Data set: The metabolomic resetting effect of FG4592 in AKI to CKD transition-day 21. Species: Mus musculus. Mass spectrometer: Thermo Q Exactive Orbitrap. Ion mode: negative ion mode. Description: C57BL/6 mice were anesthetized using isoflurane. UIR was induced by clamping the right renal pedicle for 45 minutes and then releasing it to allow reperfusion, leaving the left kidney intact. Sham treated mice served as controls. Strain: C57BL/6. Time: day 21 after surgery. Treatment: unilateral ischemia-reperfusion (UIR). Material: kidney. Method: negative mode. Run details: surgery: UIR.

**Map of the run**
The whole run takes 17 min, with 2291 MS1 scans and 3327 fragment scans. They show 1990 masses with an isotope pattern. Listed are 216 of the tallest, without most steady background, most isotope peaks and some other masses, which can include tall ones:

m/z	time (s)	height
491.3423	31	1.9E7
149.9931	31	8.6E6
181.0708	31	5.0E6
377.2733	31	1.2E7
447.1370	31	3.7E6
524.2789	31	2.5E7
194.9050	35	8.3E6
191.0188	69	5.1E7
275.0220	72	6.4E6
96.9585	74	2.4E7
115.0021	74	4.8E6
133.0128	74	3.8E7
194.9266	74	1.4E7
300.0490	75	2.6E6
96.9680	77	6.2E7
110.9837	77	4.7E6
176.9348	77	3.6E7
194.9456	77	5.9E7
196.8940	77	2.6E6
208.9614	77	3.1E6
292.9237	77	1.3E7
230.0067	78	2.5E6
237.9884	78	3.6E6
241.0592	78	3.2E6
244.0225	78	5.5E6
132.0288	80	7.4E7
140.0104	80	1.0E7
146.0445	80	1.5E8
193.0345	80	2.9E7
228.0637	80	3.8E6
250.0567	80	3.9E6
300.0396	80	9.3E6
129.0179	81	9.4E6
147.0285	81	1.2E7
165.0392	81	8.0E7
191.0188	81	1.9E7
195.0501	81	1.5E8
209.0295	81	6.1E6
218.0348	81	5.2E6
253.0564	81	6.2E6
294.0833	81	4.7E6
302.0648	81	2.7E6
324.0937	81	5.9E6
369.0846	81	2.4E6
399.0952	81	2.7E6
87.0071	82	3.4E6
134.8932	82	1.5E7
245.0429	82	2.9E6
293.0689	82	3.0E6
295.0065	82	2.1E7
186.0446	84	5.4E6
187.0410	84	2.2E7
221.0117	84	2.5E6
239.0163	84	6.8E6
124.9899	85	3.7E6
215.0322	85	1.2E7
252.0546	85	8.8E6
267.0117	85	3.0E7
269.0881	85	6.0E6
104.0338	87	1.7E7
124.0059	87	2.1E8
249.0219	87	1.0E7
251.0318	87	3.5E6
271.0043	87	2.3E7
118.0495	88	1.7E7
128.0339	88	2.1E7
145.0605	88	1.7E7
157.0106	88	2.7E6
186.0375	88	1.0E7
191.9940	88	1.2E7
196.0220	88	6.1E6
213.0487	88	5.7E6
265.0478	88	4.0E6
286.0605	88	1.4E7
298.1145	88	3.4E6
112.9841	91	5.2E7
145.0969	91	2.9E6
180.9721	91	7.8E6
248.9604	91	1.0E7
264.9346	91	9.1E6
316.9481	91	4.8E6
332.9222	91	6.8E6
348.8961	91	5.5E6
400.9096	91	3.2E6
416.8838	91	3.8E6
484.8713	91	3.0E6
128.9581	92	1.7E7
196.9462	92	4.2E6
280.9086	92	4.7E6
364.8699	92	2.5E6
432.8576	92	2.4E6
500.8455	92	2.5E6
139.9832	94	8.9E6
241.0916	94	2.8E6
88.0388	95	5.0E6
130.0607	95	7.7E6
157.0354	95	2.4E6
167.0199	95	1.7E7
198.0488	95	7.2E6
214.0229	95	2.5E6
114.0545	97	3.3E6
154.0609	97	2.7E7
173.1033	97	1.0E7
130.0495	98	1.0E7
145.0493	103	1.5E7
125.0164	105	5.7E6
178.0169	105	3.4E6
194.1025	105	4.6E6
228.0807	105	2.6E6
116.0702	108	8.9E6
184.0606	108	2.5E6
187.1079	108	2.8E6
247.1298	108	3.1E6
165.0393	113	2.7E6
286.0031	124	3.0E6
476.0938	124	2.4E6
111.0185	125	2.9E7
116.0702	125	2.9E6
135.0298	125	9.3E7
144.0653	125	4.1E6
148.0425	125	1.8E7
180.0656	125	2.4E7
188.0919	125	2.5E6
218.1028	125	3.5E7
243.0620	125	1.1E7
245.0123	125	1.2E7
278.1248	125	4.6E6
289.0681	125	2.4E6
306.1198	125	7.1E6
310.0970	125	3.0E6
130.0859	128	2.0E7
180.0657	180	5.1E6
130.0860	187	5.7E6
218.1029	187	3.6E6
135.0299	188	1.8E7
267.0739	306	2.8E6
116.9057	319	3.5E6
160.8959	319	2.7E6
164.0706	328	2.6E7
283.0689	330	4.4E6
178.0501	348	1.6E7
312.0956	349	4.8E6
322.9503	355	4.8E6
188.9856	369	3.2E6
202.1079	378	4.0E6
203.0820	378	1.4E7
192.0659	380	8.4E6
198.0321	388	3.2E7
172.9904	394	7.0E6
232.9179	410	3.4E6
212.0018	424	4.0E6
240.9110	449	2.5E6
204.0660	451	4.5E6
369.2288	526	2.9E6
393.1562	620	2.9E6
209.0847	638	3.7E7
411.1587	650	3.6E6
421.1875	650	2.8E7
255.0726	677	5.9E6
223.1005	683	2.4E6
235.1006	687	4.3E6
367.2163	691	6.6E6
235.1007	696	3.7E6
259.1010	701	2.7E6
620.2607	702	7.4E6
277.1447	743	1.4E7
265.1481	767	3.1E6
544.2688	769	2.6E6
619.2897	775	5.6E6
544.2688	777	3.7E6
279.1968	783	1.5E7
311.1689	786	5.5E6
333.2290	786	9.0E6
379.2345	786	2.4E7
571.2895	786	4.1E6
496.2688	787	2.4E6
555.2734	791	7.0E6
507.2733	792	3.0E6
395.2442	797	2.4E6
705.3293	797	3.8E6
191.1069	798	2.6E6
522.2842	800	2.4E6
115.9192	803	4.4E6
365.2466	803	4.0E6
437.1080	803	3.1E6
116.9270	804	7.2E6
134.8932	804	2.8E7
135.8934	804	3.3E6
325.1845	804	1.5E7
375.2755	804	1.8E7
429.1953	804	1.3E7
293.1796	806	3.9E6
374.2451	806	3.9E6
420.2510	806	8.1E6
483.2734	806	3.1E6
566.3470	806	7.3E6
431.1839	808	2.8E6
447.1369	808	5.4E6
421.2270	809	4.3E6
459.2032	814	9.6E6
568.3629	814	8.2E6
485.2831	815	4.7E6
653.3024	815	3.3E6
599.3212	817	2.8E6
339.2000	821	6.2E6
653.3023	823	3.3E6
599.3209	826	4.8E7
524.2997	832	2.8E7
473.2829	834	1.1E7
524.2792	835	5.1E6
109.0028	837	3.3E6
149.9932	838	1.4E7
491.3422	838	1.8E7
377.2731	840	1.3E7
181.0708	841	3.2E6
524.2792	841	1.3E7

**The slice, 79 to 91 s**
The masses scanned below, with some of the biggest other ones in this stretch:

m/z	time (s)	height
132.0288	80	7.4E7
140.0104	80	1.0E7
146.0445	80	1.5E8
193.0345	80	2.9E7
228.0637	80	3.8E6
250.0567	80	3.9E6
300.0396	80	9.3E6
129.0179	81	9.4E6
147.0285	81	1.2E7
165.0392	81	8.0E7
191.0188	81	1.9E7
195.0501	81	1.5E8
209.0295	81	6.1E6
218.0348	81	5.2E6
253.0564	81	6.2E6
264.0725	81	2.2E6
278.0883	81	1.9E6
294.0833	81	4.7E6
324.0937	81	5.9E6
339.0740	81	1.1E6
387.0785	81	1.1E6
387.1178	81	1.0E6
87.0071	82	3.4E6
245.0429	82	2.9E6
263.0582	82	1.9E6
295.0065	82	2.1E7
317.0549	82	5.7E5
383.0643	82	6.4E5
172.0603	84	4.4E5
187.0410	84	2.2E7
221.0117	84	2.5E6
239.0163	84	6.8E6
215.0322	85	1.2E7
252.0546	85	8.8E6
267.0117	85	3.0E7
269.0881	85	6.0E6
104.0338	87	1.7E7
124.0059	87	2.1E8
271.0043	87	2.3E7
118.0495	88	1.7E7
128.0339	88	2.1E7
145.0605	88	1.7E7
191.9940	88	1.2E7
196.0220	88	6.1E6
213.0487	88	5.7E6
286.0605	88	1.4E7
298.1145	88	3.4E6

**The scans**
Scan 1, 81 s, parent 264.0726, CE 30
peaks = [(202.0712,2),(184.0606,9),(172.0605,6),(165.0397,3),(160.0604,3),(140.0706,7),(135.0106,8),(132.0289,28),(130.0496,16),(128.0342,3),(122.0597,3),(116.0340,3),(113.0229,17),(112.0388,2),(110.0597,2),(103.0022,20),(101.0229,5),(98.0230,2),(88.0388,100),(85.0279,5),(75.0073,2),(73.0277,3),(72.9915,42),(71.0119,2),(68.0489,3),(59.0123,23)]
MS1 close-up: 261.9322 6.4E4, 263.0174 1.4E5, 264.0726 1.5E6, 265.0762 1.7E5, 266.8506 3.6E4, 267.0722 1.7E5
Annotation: Ion formula C9H14NO8-; adduct and structure open. This ion alone may not settle the call. Estimated probability 0.90.
Annotated peaks: 59.0123: C2H3O2-; 72.9915: C2HO3-; 85.0279: C4H5O2-; 88.0388: C3H6NO2-; 101.0229: C4H5O3-; 103.0022: C3H3O4-; 113.0229: C5H5O3-; 130.0496: C5H8NO3-; 132.0289: C4H6NO4-; 140.0706: C7H10NO2-; 172.0605: C7H10NO4-; 184.0606: C8H10NO4-

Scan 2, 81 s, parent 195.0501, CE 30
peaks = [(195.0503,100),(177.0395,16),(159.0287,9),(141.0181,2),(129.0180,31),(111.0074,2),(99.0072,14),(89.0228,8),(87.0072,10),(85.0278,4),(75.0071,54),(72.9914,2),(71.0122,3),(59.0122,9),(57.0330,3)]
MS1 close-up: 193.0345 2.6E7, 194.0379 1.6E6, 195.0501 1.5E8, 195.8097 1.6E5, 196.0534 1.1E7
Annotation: [M-H]- of C6H12O7. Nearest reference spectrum Gluconic acid, C(O)(C(O)CO)C(O)C(O)C(=O)O; the fit is partial, so an isomer is as likely. Compound class: Organooxygen compounds.
Annotated peaks: 57.0330: C3H5O-; 59.0122: C2H3O2-; 71.0122: C3H3O2-; 72.9914: C2HO3-; 75.0071: C2H3O3-; 85.0278: C4H5O2-; 87.0072: C3H3O3-; 89.0228: C3H5O3-; 99.0072: C4H3O3-; 111.0074: C5H3O3-; 129.0180: C5H5O4-; 141.0181: C6H5O4-; 159.0287: C6H7O5-; 177.0395: C6H9O6-; 195.0503: precursor

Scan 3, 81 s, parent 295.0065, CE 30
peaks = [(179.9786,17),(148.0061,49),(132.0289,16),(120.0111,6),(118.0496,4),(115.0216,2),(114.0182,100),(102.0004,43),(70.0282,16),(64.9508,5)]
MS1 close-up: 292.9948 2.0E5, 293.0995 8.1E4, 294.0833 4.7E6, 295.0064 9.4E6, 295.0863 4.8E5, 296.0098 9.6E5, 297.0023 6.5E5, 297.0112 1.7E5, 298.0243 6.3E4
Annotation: Ion C8H11N2O6S2-, likely [M-H]- of C8H12N2O6S2; structure open. Estimated probability 0.97. Class: Carboxylic acids and derivatives.
Ranked candidates for C8H12N2O6S2 [M-H]-: O=CNC(CSSCC(NC=O)C(=O)O)C(=O)O: 0.48; O=CNC(CSSCC(C=O)NC(=O)O)C(=O)O: 0.12; NC(CSSCC(C(=O)O)N(C=O)C=O)C(=O)O: 0.06; none of these: 0.34
Annotated peaks: 64.9508: HS2-; 70.0282: C3H4NO-; 102.0004: C3H4NOS-; 114.0182: C4H4NO3-; 120.0111: C3H6NO2S-; 132.0289: C4H6NO4-; 148.0061: C4H6NO3S-; 179.9786: C4H6NO3S2-

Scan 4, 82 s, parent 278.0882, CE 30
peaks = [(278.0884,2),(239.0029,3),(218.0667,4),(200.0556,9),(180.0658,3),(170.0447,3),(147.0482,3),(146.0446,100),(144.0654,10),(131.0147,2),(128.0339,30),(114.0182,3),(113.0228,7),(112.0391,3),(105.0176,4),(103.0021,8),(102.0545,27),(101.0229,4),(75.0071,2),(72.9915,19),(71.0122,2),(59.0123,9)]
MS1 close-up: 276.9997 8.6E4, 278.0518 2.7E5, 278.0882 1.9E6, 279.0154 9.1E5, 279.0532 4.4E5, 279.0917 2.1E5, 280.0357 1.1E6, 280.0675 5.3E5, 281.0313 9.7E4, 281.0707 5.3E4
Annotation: Ion formula C10H16NO8-; adduct and structure open. Estimated probability 1.00.
Annotated peaks: 59.0123: C2H3O2-; 72.9915: C2HO3-; 101.0229: C4H5O3-; 102.0545: C4H8NO2-; 103.0021: C3H3O4-; 113.0228: C5H5O3-; 128.0339: C5H6NO3-; 144.0654: C6H10NO3-; 146.0446: C5H8NO4-; 200.0556: C8H10NO5-; 278.0884: precursor

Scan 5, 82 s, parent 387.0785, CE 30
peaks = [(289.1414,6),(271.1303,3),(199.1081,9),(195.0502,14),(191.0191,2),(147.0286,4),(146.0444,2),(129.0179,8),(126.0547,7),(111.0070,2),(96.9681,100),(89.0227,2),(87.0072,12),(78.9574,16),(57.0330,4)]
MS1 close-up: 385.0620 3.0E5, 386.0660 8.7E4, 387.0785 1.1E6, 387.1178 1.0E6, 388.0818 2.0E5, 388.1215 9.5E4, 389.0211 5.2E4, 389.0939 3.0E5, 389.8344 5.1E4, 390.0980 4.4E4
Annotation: Ion formula C12H19O14-; adduct and structure open. This ion alone may not settle the call. Much of the strong signal is not assigned to this ion.

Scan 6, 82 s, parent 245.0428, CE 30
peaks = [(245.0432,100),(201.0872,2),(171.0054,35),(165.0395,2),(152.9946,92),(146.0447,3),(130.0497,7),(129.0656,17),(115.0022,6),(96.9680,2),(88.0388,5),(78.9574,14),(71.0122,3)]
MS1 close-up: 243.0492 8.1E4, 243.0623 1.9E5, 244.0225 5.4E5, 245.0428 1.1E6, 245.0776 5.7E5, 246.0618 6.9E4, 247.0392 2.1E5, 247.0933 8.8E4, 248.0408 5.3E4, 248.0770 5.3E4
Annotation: Ion formula C6H14O8P-; adduct and structure open. Estimated probability 1.00.
Annotated peaks: 78.9574: O3P-; 115.0022: C4H3O4-; 152.9946: C3H6O5P-; 171.0054: C3H8O6P-; 245.0432: precursor

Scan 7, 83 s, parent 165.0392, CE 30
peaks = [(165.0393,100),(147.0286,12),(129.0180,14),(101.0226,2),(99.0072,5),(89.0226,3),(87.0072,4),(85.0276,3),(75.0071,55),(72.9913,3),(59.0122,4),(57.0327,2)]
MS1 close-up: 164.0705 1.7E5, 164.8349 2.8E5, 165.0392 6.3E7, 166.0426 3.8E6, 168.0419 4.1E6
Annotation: Ion formula C5H9O6-; adduct and structure open. Estimated probability 1.00. Class: Organooxygen compounds.
Annotated peaks: 59.0122: C2H3O2-; 72.9913: C2HO3-; 75.0071: C2H3O3-; 85.0276: C4H5O2-; 87.0072: C3H3O3-; 89.0226: C3H5O3-; 99.0072: C4H3O3-; 129.0180: C5H5O4-; 147.0286: C5H7O5-; 165.0393: precursor

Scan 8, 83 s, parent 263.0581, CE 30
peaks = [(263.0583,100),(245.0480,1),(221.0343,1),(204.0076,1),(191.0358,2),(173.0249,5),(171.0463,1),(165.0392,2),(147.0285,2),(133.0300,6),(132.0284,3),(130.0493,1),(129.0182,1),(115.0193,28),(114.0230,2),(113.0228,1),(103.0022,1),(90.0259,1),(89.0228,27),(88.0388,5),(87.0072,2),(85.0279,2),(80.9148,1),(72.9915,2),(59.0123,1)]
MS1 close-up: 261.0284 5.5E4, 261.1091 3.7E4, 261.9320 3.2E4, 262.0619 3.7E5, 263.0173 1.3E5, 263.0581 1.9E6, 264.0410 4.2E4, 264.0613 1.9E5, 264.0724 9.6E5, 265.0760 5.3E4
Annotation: Fragments with one fitting formula: 89.0228 C3H5O3-, 87.0072 C3H3O3-, 72.9915 C2HO3-. Often a marker: 89.0228 (lactate); isomers are possible.

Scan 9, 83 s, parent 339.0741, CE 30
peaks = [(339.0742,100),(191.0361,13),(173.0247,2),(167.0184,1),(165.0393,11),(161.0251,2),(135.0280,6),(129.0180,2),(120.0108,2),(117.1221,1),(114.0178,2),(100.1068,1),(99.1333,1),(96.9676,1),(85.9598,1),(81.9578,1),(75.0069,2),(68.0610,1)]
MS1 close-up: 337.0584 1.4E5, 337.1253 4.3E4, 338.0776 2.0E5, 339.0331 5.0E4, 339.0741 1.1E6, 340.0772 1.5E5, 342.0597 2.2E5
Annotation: Candidate ion formulas, none certain: C13H15N4O5S-, score 0.24. Fragments with one fitting formula: 114.0178 C4H4NO3-, 75.0069 C2H3O3-.

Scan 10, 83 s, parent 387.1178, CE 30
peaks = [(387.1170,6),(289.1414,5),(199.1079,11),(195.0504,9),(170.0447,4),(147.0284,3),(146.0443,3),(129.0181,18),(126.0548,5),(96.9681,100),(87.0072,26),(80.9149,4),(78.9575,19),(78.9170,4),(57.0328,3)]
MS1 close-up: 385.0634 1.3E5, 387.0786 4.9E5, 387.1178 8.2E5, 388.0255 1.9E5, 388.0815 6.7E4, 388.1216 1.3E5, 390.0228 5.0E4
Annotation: Ion C12H24N2O10P-, likely [M-H]- of C12H25N2O10P; structure open. Estimated probability 0.92.
Annotated peaks: 78.9575: O3P-; 87.0072: C3H3O3-; 96.9681: H2O4P-; 126.0548: C6H8NO2-; 129.0181: C5H5O4-; 387.1170: precursor

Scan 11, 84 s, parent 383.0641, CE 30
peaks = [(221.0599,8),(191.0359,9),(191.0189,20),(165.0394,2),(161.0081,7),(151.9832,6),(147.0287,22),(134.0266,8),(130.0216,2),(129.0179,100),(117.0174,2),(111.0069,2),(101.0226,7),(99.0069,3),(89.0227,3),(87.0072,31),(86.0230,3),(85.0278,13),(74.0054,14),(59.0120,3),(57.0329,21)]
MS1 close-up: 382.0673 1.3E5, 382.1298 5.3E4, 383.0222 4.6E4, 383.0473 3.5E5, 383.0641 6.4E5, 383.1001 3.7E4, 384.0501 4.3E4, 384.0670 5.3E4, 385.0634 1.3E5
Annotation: Candidate ion formulas, none certain: C14H15N4O7S-, score 0.13. Fragments with one fitting formula: 87.0072 C3H3O3-, 57.0329 C3H5O-.

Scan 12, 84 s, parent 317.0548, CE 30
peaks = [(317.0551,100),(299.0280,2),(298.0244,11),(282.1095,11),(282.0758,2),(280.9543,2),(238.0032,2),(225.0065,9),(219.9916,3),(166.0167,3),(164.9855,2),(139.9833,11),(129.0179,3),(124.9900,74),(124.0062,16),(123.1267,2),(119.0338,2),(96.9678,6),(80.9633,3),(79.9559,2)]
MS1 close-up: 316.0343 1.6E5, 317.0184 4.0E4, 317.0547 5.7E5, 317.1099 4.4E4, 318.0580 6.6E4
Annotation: Ion C9H17O10S-, likely [M-H]- of C9H18O10S; structure open. This scan alone may not settle the call. Estimated probability 0.92.
Ranked candidates for C9H18O10S [M-H]-: O=S(=O)(O)CC1OC(OCC(O)CO)C(O)C(O)C1O: 0.40; O=S(=O)(O)CC1OC(OC(CO)CO)C(O)C(O)C1O: 0.17; none of these: 0.43
Annotated peaks: 80.9633: HO3S-; 124.9900: C2H5O4S-; 129.0179: C5H5O4-; 225.0065: C6H9O7S-; 317.0551: precursor

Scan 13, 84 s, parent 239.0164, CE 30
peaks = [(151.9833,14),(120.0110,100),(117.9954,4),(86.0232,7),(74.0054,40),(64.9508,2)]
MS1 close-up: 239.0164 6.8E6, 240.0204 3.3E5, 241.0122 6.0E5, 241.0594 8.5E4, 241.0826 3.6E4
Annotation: [M-H]- of Cystine (C6H12N2O4S2); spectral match. NC(CSSCC(N)C(=O)O)C(=O)O No standard was run, so an isomer is possible.
Annotated peaks: 64.9508: HS2-; 74.0054: C2H4NS-; 86.0232: C3H4NO2-; 117.9954: C3H4NO2S-; 120.0110: C3H6NO2S-; 151.9833: C3H6NO2S2-

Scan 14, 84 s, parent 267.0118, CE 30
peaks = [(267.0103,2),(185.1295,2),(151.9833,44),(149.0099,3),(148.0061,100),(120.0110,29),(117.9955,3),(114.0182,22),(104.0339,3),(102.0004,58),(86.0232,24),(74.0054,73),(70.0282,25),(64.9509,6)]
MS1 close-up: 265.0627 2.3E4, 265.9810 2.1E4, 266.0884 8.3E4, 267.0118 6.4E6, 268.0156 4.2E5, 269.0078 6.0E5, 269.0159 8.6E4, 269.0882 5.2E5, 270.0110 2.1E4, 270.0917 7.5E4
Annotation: Ion formula C7H11N2O5S2-; adduct and structure open. Estimated probability 1.00. Class: Carboxylic acids and derivatives.
Annotated peaks: 64.9509: HS2-; 70.0282: C3H4NO-; 74.0054: C2H4NS-; 86.0232: C3H4NO2-; 102.0004: C3H4NOS-; 114.0182: C4H4NO3-; 120.0110: C3H6NO2S-; 148.0061: C4H6NO3S-; 151.9833: C3H6NO2S2-; 267.0103: precursor

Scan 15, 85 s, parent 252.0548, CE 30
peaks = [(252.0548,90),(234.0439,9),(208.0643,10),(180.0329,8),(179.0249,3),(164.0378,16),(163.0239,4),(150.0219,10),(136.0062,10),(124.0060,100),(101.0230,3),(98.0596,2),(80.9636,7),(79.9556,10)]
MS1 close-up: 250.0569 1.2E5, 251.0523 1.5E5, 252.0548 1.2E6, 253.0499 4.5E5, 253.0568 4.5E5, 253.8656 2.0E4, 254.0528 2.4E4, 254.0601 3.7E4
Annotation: No confident match or formula.

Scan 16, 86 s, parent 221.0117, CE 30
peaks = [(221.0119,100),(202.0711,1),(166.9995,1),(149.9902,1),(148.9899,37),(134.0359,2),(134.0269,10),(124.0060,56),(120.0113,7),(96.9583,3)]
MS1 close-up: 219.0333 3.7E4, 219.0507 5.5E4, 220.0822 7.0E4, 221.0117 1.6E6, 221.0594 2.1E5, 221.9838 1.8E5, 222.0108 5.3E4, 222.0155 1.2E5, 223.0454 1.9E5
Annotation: Candidate ion formulas, none certain: C9H6N2O3P-, score 0.09.

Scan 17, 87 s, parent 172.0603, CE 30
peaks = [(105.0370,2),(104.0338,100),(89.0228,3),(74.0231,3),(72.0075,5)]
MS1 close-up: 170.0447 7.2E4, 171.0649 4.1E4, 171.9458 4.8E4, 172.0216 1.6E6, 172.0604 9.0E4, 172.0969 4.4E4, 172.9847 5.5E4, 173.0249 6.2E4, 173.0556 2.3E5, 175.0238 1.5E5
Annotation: Ion C7H10NO4-, likely [M-H]- of C7H11NO4; structure open. Estimated probability 0.87. Class: Carboxylic acids and derivatives. The spectrum may be mixed.
Ranked candidates for C7H11NO4 [M-H]-: 2-[[(E)-but-2-enoyl]amino]-3-hydroxypropanoic acid, CC=CC(=O)NC(CO)C(=O)O (in silico): 0.15; none of these: 0.85
Annotated peaks: 72.0075: C2H2NO2-; 104.0338: C3H6NO3-

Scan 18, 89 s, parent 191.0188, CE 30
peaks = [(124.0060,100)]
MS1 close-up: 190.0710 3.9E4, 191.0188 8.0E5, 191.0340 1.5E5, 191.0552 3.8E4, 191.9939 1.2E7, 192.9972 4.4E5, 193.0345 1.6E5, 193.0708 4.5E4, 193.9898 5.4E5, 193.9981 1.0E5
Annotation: Ion formula C6H7O7-; adduct and structure open. This scan alone may not settle the call. Much of the strong signal is not assigned to this ion.

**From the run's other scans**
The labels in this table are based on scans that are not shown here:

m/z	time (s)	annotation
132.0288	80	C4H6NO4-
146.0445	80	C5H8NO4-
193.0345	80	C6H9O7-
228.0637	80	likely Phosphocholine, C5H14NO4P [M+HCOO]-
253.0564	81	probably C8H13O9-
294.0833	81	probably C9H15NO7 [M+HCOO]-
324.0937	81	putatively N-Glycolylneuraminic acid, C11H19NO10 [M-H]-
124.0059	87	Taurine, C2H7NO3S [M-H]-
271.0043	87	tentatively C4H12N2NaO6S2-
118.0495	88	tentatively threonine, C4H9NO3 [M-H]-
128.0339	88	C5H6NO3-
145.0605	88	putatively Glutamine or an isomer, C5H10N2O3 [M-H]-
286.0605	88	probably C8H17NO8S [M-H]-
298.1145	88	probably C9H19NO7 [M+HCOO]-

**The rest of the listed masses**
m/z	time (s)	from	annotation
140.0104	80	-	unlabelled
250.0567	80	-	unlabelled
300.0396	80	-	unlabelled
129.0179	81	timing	probably an in-source fragment of the molecule that gives 195.0501 (tentatively Gluconic acid or an isomer)
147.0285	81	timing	probably an in-source fragment of the molecule that gives 165.0392 (C5H9O6-)
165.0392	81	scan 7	C5H9O6-
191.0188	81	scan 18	probably C6H7O7- (the spectrum may be mixed)
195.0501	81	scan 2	tentatively Gluconic acid or an isomer, C6H12O7 [M-H]-
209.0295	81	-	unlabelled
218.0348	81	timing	probably [M+Cl]- of the molecule that gives 228.0637 (likely Phosphocholine)
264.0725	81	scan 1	probably C9H14NO8-
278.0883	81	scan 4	C10H16NO8-
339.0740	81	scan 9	unlabelled
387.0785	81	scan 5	probably C12H19O14- (the spectrum may be mixed)
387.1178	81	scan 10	probably C12H25N2O10P [M-H]-
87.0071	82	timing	probably an in-source fragment of the molecule that gives 195.0501 (tentatively Gluconic acid or an isomer)
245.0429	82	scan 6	C6H14O8P-
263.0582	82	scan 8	unlabelled
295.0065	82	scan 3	probably C8H12N2O6S2 [M-H]-
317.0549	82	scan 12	probably C9H18O10S [M-H]-
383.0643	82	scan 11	unlabelled
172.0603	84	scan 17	probably C7H11NO4 [M-H]- (the spectrum may be mixed)
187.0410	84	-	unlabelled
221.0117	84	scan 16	unlabelled
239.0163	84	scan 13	putatively Cystine, C6H12N2O4S2 [M-H]-
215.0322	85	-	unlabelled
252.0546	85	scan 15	unlabelled
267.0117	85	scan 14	C7H11N2O5S2-
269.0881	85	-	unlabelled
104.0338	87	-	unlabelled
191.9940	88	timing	probably [M-H+HCOONa]- of the molecule that gives 124.0059 (Taurine)
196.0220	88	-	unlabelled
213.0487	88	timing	probably [M-H+HCOONa]- of the molecule that gives 145.0605 (putatively Glutamine or an isomer)

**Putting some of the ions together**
- At 80 s, 2 masses probably come from one molecule, likely Phosphocholine (C5H14NO4P): 228.0637 [M+HCOO]- and 218.0348 [M+Cl]-.
- At 81 s, 3 masses probably come from one molecule, tentatively Gluconic acid or an isomer (C6H12O7): 195.0501 [M-H]-, 87.0071 fragment and 129.0179 fragment.
- At 87 s, 2 masses probably come from one molecule, Taurine (C2H7NO3S): 124.0059 [M-H]- and 191.9940 [M-H+HCOONa]-.
- At 88 s, 2 masses probably come from one molecule, putatively Glutamine or an isomer (C5H10N2O3): 145.0605 [M-H]- and 213.0487 [M-H+HCOONa]-.